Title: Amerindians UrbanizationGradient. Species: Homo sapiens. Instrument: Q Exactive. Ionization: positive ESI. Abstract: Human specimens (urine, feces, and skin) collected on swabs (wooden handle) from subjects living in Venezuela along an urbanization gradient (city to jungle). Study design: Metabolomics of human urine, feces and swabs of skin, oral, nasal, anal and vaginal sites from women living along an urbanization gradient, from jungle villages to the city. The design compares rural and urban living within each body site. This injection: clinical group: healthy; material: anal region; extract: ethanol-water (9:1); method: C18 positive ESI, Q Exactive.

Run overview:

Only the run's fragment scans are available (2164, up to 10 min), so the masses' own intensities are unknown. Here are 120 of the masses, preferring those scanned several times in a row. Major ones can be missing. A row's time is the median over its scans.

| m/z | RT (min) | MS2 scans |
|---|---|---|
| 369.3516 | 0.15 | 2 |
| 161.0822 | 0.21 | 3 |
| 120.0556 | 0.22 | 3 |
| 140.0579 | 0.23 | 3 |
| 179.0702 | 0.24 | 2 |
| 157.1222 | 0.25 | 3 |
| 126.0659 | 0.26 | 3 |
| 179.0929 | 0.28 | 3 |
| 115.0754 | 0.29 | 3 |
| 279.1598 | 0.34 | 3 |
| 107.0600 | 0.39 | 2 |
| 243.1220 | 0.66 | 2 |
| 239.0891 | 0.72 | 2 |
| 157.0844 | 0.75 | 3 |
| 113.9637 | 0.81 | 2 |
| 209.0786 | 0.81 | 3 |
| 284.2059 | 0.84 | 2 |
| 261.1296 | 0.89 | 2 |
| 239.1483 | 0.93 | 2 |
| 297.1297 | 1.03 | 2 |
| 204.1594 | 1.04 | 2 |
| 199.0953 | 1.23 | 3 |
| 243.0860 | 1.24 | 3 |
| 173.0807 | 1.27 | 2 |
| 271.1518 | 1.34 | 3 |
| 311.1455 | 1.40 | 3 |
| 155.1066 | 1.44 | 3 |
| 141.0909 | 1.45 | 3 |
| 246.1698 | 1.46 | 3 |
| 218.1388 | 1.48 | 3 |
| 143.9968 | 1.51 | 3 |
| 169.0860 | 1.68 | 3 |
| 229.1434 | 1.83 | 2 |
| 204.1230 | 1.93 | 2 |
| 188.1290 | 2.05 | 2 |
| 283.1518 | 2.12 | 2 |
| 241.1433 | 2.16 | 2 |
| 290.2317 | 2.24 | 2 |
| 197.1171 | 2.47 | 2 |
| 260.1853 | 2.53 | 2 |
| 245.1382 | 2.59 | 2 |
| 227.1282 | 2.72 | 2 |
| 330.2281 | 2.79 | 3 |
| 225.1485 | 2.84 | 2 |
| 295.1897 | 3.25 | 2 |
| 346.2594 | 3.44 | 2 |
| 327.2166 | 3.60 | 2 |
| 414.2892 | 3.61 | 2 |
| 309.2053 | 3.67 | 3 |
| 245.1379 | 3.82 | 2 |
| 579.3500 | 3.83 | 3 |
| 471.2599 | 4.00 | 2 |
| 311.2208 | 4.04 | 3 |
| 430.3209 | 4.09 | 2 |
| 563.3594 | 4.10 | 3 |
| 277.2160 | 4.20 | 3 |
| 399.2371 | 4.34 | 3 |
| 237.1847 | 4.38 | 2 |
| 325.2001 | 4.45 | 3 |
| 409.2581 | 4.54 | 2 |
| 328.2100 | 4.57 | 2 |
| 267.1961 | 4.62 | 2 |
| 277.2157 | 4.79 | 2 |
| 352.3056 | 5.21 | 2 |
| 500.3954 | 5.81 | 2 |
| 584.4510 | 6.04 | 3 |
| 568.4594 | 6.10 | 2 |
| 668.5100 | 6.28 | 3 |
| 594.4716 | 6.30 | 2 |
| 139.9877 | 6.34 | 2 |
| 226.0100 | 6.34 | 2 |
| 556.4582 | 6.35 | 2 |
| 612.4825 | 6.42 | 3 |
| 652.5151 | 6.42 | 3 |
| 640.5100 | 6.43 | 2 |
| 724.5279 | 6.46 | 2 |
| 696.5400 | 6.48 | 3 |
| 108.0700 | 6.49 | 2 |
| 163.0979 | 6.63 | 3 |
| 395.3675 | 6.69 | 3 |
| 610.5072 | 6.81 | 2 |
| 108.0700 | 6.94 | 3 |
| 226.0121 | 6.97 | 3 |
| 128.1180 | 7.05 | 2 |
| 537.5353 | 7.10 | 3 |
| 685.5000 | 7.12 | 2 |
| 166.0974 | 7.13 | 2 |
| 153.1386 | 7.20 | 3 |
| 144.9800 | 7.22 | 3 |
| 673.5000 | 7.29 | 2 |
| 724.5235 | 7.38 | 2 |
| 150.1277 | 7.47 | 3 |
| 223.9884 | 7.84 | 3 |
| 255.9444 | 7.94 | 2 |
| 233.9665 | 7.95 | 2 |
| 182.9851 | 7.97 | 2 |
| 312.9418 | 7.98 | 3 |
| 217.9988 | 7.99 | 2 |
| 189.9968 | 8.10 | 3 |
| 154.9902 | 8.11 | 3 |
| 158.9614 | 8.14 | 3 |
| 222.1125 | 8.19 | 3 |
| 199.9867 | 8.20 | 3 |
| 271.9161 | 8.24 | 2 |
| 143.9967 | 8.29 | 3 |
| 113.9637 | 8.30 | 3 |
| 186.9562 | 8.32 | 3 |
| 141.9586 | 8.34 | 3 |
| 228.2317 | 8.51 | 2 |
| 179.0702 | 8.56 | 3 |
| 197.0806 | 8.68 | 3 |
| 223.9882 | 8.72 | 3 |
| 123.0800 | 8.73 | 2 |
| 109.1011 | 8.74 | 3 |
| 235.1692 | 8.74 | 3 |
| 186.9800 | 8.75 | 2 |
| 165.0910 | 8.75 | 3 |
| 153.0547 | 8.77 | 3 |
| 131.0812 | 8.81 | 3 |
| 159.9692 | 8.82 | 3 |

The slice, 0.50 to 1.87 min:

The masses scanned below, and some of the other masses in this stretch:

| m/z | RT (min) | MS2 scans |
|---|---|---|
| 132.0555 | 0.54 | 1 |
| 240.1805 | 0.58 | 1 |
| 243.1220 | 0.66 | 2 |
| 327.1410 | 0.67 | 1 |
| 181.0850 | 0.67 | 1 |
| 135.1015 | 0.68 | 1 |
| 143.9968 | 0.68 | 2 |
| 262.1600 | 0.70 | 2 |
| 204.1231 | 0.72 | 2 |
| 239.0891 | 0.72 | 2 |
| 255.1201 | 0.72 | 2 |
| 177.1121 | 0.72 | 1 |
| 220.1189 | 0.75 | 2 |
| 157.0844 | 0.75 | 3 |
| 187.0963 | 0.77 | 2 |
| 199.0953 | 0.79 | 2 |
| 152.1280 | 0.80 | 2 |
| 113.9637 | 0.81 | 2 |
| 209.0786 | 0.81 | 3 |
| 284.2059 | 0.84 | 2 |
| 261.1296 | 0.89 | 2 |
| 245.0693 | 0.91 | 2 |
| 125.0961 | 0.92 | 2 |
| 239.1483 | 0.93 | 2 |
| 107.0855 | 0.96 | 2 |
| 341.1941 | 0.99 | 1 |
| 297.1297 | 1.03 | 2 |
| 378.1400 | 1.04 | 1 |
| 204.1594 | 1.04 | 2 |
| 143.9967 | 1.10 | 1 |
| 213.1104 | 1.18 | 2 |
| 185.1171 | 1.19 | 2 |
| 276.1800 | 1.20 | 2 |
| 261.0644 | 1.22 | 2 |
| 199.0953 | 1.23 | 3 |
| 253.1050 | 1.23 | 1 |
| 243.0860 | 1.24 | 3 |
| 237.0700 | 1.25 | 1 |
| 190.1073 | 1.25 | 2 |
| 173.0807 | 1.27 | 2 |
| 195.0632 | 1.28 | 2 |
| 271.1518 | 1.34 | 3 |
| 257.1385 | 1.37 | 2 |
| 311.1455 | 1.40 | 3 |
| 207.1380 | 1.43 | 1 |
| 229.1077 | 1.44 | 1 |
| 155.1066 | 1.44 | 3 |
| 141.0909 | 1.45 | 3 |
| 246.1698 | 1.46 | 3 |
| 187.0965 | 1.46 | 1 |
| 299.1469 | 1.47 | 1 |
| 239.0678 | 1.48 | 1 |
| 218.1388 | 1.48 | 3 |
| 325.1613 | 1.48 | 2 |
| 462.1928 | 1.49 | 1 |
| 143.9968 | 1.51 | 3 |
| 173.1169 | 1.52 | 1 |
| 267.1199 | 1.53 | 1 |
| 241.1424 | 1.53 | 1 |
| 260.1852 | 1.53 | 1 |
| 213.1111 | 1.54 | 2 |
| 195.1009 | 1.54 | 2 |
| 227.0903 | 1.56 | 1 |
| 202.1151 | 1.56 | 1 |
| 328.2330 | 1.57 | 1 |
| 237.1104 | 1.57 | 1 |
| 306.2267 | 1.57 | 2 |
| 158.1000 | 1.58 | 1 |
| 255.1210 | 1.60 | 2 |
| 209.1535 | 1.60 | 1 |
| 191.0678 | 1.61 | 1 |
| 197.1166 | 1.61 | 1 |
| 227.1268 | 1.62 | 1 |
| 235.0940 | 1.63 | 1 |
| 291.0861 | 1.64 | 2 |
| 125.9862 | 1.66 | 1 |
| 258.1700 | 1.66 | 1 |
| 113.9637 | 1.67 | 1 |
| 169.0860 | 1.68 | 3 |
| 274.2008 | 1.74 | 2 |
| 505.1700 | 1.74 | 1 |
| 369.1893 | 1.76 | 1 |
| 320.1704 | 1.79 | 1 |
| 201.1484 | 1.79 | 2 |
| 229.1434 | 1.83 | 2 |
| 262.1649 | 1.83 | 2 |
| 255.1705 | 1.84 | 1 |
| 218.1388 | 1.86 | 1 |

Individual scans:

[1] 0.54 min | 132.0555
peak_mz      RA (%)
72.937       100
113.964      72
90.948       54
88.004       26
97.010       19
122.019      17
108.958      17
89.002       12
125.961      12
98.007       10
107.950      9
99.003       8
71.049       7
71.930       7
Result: Composition C7H6N3+; not identified further. This scan alone may not settle the call. Much of the strong signal is not assigned to this ion.

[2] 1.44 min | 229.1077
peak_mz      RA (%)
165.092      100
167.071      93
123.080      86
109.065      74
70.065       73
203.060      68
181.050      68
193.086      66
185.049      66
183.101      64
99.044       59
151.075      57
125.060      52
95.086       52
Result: Precursor loses 2 H2O to 193.086, CH2O2 + H2O to 165.092. Fragments with one fitting formula: 165.092 C10H13O2+, 125.060 C7H9O2+, 99.044 C5H7O2+, 95.086 C7H11+, 70.065 C4H8N+. Possible markers: 70.065 (proline immonium).

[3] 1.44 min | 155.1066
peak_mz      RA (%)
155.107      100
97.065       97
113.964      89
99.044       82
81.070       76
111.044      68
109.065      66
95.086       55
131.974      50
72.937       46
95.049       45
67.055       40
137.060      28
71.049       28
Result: Ion C9H15O2+, likely [M+H]+ of C9H14O2; structure open.
Peaks:
67.055 C5H7+
71.049 C4H7O+
81.070 C6H9+
95.049 C6H7O+
95.086 C7H11+
97.065 C6H9O+
99.044 C5H7O2+
109.065 C7H9O+
111.044 C6H7O2+
155.107 precursor

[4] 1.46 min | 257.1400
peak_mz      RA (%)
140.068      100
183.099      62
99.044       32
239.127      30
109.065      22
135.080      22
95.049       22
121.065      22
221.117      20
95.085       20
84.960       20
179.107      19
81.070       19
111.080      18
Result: Fragments with one fitting formula: 121.065 C8H9O+, 99.044 C5H7O2+, 95.085 C7H11+, 95.049 C6H7O+, 81.070 C6H9+.

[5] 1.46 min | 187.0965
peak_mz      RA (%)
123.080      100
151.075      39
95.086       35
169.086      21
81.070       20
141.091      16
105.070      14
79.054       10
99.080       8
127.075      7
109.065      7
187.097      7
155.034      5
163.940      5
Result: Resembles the [M+H]+ spectrum of Azelaic acid (O=C(O)CCCCCCCC(=O)O, m/z 189.1121); the precursor differs by -H2. Formula C9H14O4, [M+H]+. The scaffold is a hypothesis.
Peaks:
79.054 C6H7+
81.070 C6H9+
95.086 C7H11+
99.080 C6H11O+
105.070 C8H9+
109.065 C7H9O+
141.091 C8H13O2+
151.075 C9H11O2+
169.086 C9H13O3+
187.097 precursor

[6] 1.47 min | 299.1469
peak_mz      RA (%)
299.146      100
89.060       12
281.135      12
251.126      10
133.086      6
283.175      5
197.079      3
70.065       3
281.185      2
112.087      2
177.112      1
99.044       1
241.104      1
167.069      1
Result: Candidate ion formulas, none certain: C11H19N6O4+, score 0.64. The first would be C11H18N6O4 as [M+H]+. Assuming C11H19N6O4+: peaks explained: 281.135 C11H17N6O3+, 251.126 C10H15N6O2+, 241.104 C8H13N6O3+, 197.079 C6H9N6O2+, 112.087 C5H10N3+, 99.044 C5H7O2+, 89.060 C4H9O2+, 70.065 C4H8N+.

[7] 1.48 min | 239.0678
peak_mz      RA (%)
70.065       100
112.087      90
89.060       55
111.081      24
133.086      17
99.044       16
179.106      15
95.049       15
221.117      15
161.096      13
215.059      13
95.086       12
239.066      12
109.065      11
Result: Fragments with one fitting formula: 112.087 C5H10N3+, 111.081 C7H11O+, 99.044 C5H7O2+, 95.086 C7H11+, 95.049 C6H7O+, 89.060 C4H9O2+, 70.065 C4H8N+. Possible markers: 89.060 (polyethylene glycol unit), 70.065 (proline immonium).

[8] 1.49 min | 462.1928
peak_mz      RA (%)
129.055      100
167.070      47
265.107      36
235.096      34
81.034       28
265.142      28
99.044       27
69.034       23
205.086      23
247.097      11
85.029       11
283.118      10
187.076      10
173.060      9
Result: Fragments with one fitting formula: 99.044 C5H7O2+, 85.029 C4H5O2+, 81.034 C5H5O+, 69.034 C4H5O+. Candidate ion formulas, none certain: C27H28NO6+, score 0.18.

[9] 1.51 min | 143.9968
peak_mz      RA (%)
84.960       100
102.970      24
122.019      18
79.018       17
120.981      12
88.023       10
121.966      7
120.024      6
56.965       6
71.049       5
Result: Likely inorganic or metal-containing ion. This scan alone may not settle the call.

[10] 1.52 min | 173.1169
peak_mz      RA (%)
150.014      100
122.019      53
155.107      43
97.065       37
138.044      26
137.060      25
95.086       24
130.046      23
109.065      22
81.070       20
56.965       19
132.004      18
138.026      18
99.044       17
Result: Ion C9H17O3+, likely [M+H]+ of C9H16O3; structure open. Much of the strong signal is not assigned to this ion.

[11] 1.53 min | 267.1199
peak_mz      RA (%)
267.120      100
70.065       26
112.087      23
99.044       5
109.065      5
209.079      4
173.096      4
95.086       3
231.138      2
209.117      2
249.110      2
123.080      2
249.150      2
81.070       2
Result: Candidate ion formulas, none certain: C10H15N6O3+, score 0.76. The first would be C10H14N6O3 as [M+H]+. Assuming C10H15N6O3+: fragment formulas: 249.110 C10H13N6O2+, 209.079 C7H9N6O2+, 112.087 C5H10N3+, 99.044 C5H7O2+, 81.070 C6H9+, 70.065 C4H8N+.

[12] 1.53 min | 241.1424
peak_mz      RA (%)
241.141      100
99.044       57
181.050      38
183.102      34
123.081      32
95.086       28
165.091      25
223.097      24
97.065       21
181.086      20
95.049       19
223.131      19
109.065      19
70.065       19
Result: Precursor loses H2O to 223.131, C6H10O4 to 95.086. Fragments with one fitting formula: 109.065 C7H9O+, 99.044 C5H7O2+, 97.065 C6H9O+, 95.086 C7H11+, 95.049 C6H7O+, 70.065 C4H8N+. Possible markers: 70.065 (proline immonium).

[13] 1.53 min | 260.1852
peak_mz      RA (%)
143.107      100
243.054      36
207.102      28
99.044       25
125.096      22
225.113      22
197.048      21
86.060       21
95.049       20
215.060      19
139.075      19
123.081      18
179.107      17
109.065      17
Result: Composition C13H26NO4+; not identified further. This scan alone may not settle the call.
Peaks:
86.060 C4H8NO+
95.049 C6H7O+
99.044 C5H7O2+
109.065 C7H9O+
139.075 C8H11O2+
143.107 C8H15O2+
179.107 C11H15O2+

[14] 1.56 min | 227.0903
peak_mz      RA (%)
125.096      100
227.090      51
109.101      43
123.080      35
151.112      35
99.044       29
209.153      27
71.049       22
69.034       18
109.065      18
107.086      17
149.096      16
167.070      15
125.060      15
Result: Precursor loses C2H4O2 to 167.070. Candidate ion formulas, none certain: C11H15O5+, score 0.82. The first would be C11H14O5 as [M+H]+. Assuming C11H15O5+: assigned ions: 167.070 C9H11O3+, 149.096 C10H13O+, 125.060 C7H9O2+, 109.101 C8H13+, 109.065 C7H9O+, 107.086 C8H11+, 99.044 C5H7O2+, 71.049 C4H7O+, 69.034 C4H5O+.

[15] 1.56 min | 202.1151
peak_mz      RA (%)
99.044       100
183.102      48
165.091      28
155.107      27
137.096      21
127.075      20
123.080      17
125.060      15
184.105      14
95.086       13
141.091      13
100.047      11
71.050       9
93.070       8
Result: Ion C10H17O4+, likely [M+H]+ of C10H16O4; structure open. What was isolated is the M+1 isotope of that ion.

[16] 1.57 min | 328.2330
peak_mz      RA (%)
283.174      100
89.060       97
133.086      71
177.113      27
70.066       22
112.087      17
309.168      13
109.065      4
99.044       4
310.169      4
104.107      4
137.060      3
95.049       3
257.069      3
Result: Tentative composition C14H34NO7+. Class: Organooxygen compounds.
Peaks:
89.060 C4H9O2+
99.044 C5H7O2+
109.065 C7H9O+
177.113 C8H17O4+
283.174 C12H27O7+

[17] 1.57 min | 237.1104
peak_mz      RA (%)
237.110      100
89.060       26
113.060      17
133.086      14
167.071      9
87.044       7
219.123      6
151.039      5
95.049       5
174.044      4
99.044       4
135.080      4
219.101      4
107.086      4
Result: Tentative composition C11H18NaO4+. Another ion of the same compound would help confirm this.
Peaks:
87.044 C4H7O2+
89.060 C4H9O2+
95.049 C6H7O+
99.044 C5H7O2+
107.086 C8H11+
113.060 C6H9O2+
167.071 C9H11O3+
237.110 precursor

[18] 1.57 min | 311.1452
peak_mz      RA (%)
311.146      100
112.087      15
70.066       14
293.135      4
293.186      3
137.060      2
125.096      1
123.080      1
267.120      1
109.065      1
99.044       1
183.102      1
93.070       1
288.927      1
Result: Precursor loses H2O to 293.135. Fragments with one fitting formula: 112.087 C5H10N3+, 109.065 C7H9O+, 99.044 C5H7O2+, 93.070 C7H9+, 70.066 C4H8N+. Possible markers: 70.066 (proline immonium).

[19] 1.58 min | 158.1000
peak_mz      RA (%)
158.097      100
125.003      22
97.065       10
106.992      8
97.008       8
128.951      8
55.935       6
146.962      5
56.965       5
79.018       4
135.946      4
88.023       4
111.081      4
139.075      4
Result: Unassigned.

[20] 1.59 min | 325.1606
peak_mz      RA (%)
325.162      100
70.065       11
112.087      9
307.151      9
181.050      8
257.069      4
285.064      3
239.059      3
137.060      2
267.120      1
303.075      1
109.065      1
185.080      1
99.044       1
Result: Precursor loses H2O to 307.151. Fragments with one fitting formula: 109.065 C7H9O+, 70.065 C4H8N+. Possible markers: 70.065 (proline immonium).

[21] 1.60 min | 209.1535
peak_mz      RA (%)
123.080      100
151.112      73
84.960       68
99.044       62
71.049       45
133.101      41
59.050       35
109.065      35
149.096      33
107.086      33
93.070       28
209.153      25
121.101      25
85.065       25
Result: Ion C13H21O2+, likely [M+H]+ of C13H20O2; structure open.
Peaks:
59.050 C3H7O+
71.049 C4H7O+
85.065 C5H9O+
93.070 C7H9+
99.044 C5H7O2+
107.086 C8H11+
109.065 C7H9O+
149.096 C10H13O+
151.112 C10H15O+
209.153 precursor

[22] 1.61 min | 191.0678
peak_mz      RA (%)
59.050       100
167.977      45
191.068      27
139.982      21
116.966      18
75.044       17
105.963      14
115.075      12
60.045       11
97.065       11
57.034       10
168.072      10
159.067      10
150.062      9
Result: Ion C9H12NaO3+, likely [M+Na]+ of C9H12O3; structure open. This scan alone may not settle the call.
Peaks:
57.034 C3H5O+
59.050 C3H7O+
75.044 C3H7O2+
97.065 C6H9O+
115.075 C6H11O2+
191.068 precursor

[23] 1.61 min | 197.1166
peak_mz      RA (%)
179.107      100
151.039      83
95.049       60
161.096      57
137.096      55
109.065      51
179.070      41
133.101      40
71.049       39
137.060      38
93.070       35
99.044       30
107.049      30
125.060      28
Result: Precursor loses H2O to 179.107, 2 H2O to 161.096, C2H4O2 to 137.096. Fragments with one fitting formula: 137.096 C9H13O+, 125.060 C7H9O2+, 109.065 C7H9O+, 107.049 C7H7O+, 99.044 C5H7O2+, 95.049 C6H7O+, 93.070 C7H9+, 71.049 C4H7O+.

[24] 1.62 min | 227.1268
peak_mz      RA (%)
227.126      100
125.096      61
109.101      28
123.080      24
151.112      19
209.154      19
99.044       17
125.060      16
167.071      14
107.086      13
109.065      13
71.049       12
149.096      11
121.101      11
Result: Candidate ion formulas, none certain: C12H19O4+, score 0.86. Assuming C12H19O4+: fragments: 167.071 C9H11O3+, 151.112 C10H15O+, 149.096 C10H13O+, 125.060 C7H9O2+, 109.101 C8H13+, 109.065 C7H9O+, 107.086 C8H11+, 99.044 C5H7O2+, 71.049 C4H7O+.

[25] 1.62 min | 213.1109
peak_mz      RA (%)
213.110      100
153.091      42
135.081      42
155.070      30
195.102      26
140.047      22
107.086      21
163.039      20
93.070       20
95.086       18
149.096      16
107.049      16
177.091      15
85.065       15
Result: Precursor loses H2O to 195.102, 2 H2O to 177.091, C2H4O2 to 153.091, CH2O2 + H2O to 149.096. Candidate ion formulas, none certain: C11H17O4+, score 0.86. Assuming C11H17O4+: assigned product ions: 195.102 C11H15O3+, 177.091 C11H13O2+, 155.070 C8H11O3+, 153.091 C9H13O2+, 149.096 C10H13O+, 107.086 C8H11+, 107.049 C7H7O+, 95.086 C7H11+, 93.070 C7H9+, 85.065 C5H9O+.

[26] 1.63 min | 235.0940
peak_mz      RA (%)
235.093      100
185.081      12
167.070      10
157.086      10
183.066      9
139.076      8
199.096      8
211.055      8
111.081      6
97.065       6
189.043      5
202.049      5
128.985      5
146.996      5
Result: Fragments with one fitting formula: 157.086 C8H13O3+, 111.081 C7H11O+, 97.065 C6H9O+.

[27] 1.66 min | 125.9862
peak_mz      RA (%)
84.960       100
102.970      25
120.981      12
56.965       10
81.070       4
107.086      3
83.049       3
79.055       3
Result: Probably not a sample metabolite as such: calcium adduct ion, CaC3H4NO2+.

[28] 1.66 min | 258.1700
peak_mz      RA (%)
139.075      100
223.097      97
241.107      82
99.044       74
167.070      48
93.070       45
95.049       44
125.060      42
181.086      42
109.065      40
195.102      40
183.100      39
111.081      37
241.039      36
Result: Ion C13H24NO4+, likely [M+NH4]+ of C13H20O4; structure open.
Peaks:
93.070 C7H9+
95.049 C6H7O+
99.044 C5H7O2+
109.065 C7H9O+
111.081 C7H11O+
125.060 C7H9O2+
139.075 C8H11O2+
181.086 C10H13O3+
195.102 C11H15O3+

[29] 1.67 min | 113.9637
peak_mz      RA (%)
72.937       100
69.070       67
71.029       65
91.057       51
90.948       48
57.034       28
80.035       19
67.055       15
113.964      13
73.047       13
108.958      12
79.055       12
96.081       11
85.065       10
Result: Unknown.

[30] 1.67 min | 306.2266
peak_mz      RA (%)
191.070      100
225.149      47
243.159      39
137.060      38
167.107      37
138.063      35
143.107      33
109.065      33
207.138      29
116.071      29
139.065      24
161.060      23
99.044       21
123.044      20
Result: Tentative composition C15H32NO5+. This scan alone may not settle the call.
Peaks:
99.044 C5H7O2+
109.065 C7H9O+
123.044 C7H7O2+
137.060 C8H9O2+
143.107 C8H15O2+
167.107 C10H15O2+
207.138 C13H19O2+
225.149 C13H21O3+
243.159 C13H23O4+

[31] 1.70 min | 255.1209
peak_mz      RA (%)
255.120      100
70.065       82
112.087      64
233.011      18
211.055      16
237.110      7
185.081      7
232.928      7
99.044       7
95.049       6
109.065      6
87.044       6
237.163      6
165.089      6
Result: Fragments with one fitting formula: 112.087 C5H10N3+, 99.044 C5H7O2+, 95.049 C6H7O+, 87.044 C4H7O2+, 70.065 C4H8N+. Possible markers: 70.065 (proline immonium).

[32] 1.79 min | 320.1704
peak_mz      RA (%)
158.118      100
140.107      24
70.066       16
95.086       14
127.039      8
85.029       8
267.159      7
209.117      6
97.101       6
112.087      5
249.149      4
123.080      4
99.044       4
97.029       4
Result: Composition C14H26NO7+; not identified further.
Peaks:
70.066 C4H8N+
85.029 C4H5O2+
95.086 C7H11+
97.101 C7H13+
127.039 C6H7O3+
140.107 C8H14NO+
158.118 C8H16NO2+
209.117 C12H17O3+

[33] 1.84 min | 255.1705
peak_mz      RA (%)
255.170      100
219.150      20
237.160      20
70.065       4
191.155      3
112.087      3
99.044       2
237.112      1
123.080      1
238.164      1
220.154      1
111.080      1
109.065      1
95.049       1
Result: Composition C13H23N2O3+; not identified further.
Peaks:
70.065 C4H8N+
95.049 C6H7O+
99.044 C5H7O2+
109.065 C7H9O+
111.080 C7H11O+
191.155 C12H19N2+
219.150 C13H19N2O+
237.160 C13H21N2O2+
255.170 precursor

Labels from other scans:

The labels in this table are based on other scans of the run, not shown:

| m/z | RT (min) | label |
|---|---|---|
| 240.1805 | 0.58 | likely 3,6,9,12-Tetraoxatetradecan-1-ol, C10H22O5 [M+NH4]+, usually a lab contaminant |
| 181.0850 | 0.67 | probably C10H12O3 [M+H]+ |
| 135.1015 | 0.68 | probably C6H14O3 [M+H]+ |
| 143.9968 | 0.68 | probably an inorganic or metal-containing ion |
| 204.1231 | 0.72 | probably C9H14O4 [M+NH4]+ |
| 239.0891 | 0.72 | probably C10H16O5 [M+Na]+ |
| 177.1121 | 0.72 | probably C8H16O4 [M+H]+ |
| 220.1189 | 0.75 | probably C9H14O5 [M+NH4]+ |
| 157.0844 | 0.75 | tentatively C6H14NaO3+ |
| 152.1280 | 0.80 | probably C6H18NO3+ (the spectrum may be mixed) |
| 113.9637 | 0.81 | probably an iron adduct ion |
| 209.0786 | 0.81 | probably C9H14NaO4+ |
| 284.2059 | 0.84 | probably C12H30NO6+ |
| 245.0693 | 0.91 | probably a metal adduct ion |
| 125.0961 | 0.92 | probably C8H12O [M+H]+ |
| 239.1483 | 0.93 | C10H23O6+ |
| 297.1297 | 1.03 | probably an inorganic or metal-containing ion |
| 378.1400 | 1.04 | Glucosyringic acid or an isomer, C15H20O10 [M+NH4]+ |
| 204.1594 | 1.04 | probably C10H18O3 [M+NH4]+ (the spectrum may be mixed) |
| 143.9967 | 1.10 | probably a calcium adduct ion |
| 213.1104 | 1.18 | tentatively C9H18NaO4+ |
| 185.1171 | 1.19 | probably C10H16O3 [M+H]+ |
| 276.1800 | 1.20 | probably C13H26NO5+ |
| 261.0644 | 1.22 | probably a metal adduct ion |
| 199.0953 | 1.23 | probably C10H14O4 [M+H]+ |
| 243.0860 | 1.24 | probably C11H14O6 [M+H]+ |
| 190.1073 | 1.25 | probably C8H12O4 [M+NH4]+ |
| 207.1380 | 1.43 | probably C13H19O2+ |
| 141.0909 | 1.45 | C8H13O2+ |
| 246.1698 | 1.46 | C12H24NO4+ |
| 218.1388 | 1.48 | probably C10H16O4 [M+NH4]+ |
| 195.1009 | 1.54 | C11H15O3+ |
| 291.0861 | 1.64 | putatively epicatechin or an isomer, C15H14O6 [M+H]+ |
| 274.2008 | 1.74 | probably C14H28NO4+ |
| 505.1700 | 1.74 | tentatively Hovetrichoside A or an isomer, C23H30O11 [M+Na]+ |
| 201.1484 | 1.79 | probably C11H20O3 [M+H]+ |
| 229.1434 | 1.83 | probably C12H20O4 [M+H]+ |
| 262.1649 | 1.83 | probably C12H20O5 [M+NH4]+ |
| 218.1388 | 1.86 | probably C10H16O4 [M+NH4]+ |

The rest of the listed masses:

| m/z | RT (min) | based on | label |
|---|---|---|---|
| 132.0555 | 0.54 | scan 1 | probably C7H6N3+ (the spectrum may be mixed) |
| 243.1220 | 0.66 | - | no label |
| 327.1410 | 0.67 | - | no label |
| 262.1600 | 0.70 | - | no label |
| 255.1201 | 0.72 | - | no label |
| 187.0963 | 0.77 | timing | probably [M+H]+ of the molecule that gives 204.1231 (C9H14O4) |
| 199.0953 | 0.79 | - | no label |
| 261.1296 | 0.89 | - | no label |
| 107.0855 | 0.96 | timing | probably [M+H-H2O]+ of the molecule that gives 125.0961 (C8H12O) |
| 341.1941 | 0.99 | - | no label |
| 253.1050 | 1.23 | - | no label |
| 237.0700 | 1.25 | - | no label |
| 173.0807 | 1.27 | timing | probably [M+H]+ of the molecule that gives 190.1073 (C8H12O4) |
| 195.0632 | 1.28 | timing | probably [M+Na]+ of the molecule that gives 190.1073 (C8H12O4) |
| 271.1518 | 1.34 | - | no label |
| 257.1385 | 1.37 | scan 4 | no label |
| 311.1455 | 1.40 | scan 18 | no label |
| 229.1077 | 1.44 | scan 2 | no label |
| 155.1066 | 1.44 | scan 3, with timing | probably [M+H-H2O]+ of the molecule that gives 173.1169 (C9H16O3) |
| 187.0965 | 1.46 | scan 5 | probably C9H14O4 [M+H]+ |
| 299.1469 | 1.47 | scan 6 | no label |
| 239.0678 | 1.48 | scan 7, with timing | probably [M+K]+ of the molecule that gives 218.1388 (C10H16O4) |
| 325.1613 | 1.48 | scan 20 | no label |
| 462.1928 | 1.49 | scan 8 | no label |
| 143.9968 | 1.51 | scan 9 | probably an inorganic or metal-containing ion |
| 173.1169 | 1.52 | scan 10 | probably C9H16O3 [M+H]+ (the spectrum may be mixed) |
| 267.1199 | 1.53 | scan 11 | no label |
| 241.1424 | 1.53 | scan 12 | no label |
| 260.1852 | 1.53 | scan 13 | probably C13H26NO4+ |
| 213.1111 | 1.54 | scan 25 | no label |
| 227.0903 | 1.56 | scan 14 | no label |
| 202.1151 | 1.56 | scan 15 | perhaps an isotope peak of C10H17O4+ |
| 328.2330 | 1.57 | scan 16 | tentatively C14H34NO7+ |
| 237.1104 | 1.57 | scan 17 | tentatively C11H18NaO4+ |
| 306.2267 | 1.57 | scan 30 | tentatively C15H32NO5+ |
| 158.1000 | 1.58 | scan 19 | no label |
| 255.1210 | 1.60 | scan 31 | no label |
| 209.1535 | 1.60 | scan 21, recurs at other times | probably C13H20O2 [M+H]+ (perhaps background, or a peak's tail) |
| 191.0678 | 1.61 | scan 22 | probably C9H12O3 [M+Na]+ |
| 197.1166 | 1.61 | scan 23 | no label |
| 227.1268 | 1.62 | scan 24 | no label |
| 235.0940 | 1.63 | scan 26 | no label |
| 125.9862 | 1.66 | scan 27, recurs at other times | probably a calcium adduct ion (perhaps background, or a peak's tail) |
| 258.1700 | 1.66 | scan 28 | probably C13H20O4 [M+NH4]+ |
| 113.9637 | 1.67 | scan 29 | no label |
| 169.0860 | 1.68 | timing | probably [M+H]+ of the molecule that gives 191.0678 (C9H12O3) |
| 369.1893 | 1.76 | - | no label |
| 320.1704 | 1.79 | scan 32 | C14H26NO7+ |
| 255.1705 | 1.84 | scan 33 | C13H23N2O3+ |

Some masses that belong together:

- At 0.72 min, 2 masses probably come from one molecule, C9H14O4: 204.1231 [M+NH4]+ and 187.0963 [M+H]+.
- At 0.92 min, 2 masses probably come from one molecule, C8H12O: 125.0961 [M+H]+ and 107.0855 [M+H-H2O]+.
- At 1.25 min, 3 masses probably come from one molecule, C8H12O4: 190.1073 [M+NH4]+, 173.0807 [M+H]+ and 195.0632 [M+Na]+.
- At 1.48 min, 2 masses probably come from one molecule, C10H16O4: 218.1388 [M+NH4]+ and 239.0678 [M+K]+.
- At 1.52 min, 2 masses probably come from one molecule, C9H16O3: 173.1169 [M+H]+ and 155.1066 [M+H-H2O]+.
- At 1.61 min, 2 masses probably come from one molecule, C9H12O3: 191.0678 [M+Na]+ and 169.0860 [M+H]+.